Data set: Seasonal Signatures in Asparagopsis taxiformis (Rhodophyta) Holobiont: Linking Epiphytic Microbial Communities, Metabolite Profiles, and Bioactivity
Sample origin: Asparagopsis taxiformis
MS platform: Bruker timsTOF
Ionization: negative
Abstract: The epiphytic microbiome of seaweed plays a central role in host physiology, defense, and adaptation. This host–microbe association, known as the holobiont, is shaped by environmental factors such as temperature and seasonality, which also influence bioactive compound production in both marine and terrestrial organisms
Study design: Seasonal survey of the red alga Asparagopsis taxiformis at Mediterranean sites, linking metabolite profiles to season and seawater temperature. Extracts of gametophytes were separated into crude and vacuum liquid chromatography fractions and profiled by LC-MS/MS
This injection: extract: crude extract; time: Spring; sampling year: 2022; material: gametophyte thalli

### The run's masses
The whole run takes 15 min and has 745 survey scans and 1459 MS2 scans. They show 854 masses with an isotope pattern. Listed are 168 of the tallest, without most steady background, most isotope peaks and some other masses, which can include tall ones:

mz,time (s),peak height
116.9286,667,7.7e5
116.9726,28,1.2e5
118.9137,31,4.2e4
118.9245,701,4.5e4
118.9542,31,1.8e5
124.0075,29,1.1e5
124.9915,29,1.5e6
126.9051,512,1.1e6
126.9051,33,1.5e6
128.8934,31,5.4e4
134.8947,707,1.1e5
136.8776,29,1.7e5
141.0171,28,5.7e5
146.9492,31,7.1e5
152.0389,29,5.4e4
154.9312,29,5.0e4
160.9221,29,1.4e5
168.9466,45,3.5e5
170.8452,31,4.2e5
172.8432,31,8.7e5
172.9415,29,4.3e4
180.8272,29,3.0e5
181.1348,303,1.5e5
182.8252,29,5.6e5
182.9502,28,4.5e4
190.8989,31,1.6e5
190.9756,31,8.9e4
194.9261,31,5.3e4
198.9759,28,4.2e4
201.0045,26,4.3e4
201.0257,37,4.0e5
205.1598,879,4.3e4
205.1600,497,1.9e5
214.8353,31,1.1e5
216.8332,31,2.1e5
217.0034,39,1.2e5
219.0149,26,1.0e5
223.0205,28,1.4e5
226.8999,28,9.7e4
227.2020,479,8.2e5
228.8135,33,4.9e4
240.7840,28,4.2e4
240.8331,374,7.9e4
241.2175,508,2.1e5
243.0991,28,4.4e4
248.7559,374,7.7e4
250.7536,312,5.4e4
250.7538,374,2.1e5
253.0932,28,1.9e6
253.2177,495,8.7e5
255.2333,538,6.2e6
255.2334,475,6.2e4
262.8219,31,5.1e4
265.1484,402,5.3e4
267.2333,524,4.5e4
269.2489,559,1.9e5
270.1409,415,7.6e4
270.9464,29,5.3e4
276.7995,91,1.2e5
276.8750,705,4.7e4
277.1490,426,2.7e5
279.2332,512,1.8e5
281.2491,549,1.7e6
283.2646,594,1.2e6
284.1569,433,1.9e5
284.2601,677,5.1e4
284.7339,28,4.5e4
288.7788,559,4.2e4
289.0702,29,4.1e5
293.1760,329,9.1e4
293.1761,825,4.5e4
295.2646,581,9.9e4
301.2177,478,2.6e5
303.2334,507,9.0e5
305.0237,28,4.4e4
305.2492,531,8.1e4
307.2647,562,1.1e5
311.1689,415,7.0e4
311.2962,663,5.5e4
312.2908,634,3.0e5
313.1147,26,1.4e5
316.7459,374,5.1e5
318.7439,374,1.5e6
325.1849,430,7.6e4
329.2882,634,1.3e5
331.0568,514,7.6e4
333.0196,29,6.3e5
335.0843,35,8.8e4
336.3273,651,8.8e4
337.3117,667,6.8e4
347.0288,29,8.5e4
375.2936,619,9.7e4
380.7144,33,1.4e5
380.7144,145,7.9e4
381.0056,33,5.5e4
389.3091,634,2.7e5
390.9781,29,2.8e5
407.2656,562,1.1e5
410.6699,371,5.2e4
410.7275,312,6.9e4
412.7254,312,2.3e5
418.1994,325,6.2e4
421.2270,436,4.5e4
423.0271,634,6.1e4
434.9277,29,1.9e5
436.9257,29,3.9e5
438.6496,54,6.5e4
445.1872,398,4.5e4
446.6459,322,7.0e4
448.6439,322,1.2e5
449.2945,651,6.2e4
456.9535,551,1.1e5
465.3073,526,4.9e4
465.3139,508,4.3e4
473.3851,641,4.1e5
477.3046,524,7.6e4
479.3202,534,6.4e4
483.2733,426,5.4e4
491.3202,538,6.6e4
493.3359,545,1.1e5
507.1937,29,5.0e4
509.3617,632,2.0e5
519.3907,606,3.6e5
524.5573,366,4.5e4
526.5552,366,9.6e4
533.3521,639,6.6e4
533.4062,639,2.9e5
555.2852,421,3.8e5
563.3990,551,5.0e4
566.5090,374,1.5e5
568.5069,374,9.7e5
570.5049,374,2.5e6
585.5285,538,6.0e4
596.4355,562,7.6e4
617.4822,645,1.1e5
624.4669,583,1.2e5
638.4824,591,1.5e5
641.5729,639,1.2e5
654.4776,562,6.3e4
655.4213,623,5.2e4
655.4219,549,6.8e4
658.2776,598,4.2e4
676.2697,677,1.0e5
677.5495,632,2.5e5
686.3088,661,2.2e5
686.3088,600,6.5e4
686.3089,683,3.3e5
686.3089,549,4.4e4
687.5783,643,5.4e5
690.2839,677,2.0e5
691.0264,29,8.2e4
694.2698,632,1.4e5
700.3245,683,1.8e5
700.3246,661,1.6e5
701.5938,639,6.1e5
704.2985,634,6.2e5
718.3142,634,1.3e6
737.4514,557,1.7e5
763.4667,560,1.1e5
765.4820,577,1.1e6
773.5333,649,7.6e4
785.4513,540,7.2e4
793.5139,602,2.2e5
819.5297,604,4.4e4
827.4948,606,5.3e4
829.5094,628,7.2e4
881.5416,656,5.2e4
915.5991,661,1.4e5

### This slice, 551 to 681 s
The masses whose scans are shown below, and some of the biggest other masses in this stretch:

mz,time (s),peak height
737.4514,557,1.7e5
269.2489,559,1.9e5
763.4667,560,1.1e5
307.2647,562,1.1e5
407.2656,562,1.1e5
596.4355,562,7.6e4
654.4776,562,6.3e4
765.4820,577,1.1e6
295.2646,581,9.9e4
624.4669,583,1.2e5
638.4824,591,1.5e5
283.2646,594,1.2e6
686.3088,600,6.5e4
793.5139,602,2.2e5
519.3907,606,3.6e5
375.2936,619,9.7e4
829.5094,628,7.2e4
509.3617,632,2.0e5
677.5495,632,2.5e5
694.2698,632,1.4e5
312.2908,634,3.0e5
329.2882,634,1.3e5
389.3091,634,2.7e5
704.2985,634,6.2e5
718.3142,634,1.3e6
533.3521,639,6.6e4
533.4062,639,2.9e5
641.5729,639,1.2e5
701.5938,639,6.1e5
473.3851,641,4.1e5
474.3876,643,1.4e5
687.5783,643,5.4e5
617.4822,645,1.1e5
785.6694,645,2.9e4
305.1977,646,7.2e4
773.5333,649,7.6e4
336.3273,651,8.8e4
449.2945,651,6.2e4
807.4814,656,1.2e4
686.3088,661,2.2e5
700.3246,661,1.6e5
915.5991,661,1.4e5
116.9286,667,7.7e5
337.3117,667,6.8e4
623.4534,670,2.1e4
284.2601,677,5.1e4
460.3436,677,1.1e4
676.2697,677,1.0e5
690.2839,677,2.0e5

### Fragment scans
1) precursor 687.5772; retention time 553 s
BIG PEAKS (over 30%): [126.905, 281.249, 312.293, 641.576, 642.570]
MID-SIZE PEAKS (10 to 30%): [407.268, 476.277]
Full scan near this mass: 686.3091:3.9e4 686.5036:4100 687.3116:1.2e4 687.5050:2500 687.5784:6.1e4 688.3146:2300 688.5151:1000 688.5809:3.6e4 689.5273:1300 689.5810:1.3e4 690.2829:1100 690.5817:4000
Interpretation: Reads as inorganic or metal-containing ion. Estimated probability 0.80.

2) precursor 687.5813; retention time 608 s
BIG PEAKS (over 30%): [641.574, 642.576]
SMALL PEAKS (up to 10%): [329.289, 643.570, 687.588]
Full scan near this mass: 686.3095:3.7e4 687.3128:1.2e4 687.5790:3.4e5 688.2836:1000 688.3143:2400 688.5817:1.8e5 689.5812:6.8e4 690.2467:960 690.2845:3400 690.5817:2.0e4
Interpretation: Reads as inorganic or metal-containing ion. Estimated probability 0.80.

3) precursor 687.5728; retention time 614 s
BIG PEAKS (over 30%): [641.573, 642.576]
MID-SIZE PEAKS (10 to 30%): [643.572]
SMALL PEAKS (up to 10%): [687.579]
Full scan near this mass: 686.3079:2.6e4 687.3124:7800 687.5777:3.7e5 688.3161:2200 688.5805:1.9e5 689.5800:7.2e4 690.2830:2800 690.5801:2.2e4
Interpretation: Reads as inorganic or metal-containing ion. Estimated probability 0.80.

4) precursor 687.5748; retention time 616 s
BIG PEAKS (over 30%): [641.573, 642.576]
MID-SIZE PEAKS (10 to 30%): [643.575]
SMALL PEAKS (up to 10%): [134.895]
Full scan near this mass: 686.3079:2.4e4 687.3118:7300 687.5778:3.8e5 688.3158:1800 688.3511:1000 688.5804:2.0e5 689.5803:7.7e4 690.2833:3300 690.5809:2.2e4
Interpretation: Reads as inorganic or metal-containing ion. Estimated probability 0.80.

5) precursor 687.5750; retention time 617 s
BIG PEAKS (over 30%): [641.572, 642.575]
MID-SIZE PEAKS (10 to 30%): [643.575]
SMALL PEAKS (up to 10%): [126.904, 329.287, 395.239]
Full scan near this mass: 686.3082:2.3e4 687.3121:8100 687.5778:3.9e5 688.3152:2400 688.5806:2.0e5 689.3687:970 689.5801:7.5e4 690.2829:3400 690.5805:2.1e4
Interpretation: Reads as inorganic or metal-containing ion. Estimated probability 0.80.

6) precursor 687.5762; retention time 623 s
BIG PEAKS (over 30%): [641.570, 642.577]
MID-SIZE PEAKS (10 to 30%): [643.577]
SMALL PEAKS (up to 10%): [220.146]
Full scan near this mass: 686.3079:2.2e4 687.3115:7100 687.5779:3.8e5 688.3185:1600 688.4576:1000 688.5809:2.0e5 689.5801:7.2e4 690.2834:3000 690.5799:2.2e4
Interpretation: Reads as inorganic or metal-containing ion. Estimated probability 0.80.

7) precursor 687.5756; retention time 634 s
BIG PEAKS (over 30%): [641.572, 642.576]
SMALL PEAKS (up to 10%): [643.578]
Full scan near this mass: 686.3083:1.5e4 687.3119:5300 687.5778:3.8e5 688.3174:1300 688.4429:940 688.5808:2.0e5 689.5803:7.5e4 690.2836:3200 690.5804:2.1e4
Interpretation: Reads as inorganic or metal-containing ion. Estimated probability 0.80.

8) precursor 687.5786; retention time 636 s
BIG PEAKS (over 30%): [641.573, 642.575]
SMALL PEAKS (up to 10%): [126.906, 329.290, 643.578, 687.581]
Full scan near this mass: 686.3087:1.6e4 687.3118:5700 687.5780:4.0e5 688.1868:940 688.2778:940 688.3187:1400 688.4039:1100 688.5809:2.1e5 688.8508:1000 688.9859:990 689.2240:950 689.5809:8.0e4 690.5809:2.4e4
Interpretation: Reads as inorganic or metal-containing ion. Estimated probability 0.80.

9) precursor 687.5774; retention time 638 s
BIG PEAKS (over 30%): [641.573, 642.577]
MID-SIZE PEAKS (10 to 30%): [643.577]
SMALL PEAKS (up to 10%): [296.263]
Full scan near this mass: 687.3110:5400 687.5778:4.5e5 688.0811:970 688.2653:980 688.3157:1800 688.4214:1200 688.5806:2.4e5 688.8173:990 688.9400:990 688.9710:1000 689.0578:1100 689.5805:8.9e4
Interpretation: Reads as inorganic or metal-containing ion. Estimated probability 0.80.

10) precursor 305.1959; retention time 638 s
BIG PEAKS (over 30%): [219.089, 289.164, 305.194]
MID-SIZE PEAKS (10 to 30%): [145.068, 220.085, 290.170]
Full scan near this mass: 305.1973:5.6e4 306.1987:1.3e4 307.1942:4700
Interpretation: Best ion formula, uncertain: C15H29O6-. This scan alone may not settle the call.

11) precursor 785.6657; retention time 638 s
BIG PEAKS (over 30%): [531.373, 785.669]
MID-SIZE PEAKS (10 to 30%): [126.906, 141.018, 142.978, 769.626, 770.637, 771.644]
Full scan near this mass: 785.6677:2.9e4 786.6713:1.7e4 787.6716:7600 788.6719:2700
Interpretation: Best ion formula, uncertain: C50H89O6-. This scan alone may not settle the call.

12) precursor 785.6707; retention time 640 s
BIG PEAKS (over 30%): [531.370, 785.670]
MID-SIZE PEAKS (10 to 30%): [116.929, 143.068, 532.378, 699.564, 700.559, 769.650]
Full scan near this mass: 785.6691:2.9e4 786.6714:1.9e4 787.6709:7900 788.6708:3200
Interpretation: Best ion formula, uncertain: C50H89O6-. This scan alone may not settle the call.

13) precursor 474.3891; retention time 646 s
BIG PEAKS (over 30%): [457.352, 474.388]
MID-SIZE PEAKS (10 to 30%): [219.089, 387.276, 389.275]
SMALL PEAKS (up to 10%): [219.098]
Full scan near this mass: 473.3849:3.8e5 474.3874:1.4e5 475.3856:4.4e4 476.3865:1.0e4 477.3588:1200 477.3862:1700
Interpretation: Best ion formula, uncertain: C27H53O6-. What was isolated is the M+1 isotope of that ion. Estimated probability 0.63.

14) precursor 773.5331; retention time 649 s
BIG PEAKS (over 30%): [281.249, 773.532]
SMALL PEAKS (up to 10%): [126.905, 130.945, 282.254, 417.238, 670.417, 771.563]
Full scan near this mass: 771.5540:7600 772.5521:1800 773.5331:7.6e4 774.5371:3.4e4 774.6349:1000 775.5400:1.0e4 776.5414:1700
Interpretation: Likely formula C42H79O10P ([M-H]-, ion C42H78O10P-). Estimated probability 0.95. Class: Glycerophospholipids.

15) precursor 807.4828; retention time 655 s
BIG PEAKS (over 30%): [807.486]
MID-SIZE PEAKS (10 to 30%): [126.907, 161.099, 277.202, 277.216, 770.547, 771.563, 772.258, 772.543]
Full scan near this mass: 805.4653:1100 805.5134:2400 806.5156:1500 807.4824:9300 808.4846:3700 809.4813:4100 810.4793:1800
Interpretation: Best ion formula, uncertain: C44H72O11P-. Much of the strong signal is not assigned to this ion.

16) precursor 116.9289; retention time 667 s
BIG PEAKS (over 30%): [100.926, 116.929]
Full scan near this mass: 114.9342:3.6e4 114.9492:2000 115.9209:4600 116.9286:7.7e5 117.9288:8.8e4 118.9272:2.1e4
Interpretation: Reads as inorganic or metal-containing ion. This scan alone may not settle the call. Estimated probability 0.78.

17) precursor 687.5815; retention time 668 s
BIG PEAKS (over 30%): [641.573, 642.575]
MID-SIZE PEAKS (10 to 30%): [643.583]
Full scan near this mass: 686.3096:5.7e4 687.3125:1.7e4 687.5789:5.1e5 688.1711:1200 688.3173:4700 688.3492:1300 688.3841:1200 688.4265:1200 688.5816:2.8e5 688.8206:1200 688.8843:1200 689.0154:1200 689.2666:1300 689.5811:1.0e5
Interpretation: Reads as inorganic or metal-containing ion. Estimated probability 0.80.

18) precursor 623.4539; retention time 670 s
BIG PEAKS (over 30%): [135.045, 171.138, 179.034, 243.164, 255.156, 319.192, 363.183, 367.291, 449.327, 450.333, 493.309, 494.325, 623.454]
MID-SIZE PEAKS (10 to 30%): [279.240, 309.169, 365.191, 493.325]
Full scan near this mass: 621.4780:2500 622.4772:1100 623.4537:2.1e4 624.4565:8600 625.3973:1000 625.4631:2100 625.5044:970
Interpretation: Best ion formula, uncertain: C36H63O8-. This scan alone may not settle the call.

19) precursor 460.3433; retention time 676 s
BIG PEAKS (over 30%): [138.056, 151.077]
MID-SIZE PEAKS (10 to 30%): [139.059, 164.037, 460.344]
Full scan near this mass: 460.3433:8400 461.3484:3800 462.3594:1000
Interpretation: Assigned ions: 151.077 C9H11O2-, 138.056 C7H8NO2-. Best ion formula, uncertain: C28H46NO4-. Estimated probability 0.54.
Ranked candidates for C28H47NO4 [M-H]-:
45% CC(=CCOC(=O)CCC1=C(C)C(O)=NC1=O)CCCC(C)CCCC(C)CCCC(C)C
55% something else

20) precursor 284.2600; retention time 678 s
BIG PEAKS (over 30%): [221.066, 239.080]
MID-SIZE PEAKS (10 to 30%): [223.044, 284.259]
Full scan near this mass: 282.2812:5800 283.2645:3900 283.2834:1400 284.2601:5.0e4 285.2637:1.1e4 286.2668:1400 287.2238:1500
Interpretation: Best ion formula, uncertain: C17H34NO2-. This scan alone may not settle the call. Much of the strong signal is not assigned to this ion.

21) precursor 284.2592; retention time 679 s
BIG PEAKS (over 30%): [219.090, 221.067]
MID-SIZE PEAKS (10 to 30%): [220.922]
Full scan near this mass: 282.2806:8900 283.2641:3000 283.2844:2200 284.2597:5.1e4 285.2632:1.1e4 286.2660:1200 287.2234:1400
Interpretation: Best ion formula, uncertain: C17H34NO2-. This scan alone may not settle the call. Much of the strong signal is not assigned to this ion.

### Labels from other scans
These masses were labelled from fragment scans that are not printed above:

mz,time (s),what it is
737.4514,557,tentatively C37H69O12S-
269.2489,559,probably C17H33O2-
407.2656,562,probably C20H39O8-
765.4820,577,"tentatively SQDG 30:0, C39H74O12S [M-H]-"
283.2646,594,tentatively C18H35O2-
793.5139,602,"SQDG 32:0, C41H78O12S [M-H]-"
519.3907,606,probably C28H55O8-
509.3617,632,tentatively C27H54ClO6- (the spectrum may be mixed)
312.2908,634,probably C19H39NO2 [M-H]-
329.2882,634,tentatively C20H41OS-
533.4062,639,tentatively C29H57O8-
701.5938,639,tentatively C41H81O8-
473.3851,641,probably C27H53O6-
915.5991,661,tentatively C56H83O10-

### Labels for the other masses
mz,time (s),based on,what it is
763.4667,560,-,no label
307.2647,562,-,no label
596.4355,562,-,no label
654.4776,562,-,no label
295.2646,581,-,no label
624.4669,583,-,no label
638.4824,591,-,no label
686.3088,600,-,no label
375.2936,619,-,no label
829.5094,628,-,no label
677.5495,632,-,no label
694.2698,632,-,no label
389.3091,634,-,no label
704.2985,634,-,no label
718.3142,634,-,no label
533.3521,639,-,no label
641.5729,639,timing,probably [M-H]- of the molecule that gives 701.5938 (tentatively C39H78O6)
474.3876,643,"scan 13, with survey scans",probably an isotope peak of 473.3851
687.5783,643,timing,probably [M+HCOO]- of the molecule that gives 701.5938 (tentatively C39H78O6)
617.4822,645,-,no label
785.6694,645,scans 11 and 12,tentatively C50H89O6-
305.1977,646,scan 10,tentatively C15H29O6-
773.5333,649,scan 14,probably C42H79O10P [M-H]-
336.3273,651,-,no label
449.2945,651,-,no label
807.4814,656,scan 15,tentatively C44H72O11P- (the spectrum may be mixed)
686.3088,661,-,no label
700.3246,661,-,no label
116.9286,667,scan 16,probably an inorganic or metal-containing ion
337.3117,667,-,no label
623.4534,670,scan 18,tentatively C36H63O8-
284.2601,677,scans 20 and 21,tentatively C17H34NO2- (the spectrum may be mixed)
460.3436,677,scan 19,tentatively C28H46NO4-
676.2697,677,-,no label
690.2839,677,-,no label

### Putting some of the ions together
- At 639 s, 3 masses probably come from one molecule, C39H78O6: 701.5938 [M+CH3COO]-, 641.5729 [M-H]- and 687.5783 [M+HCOO]-.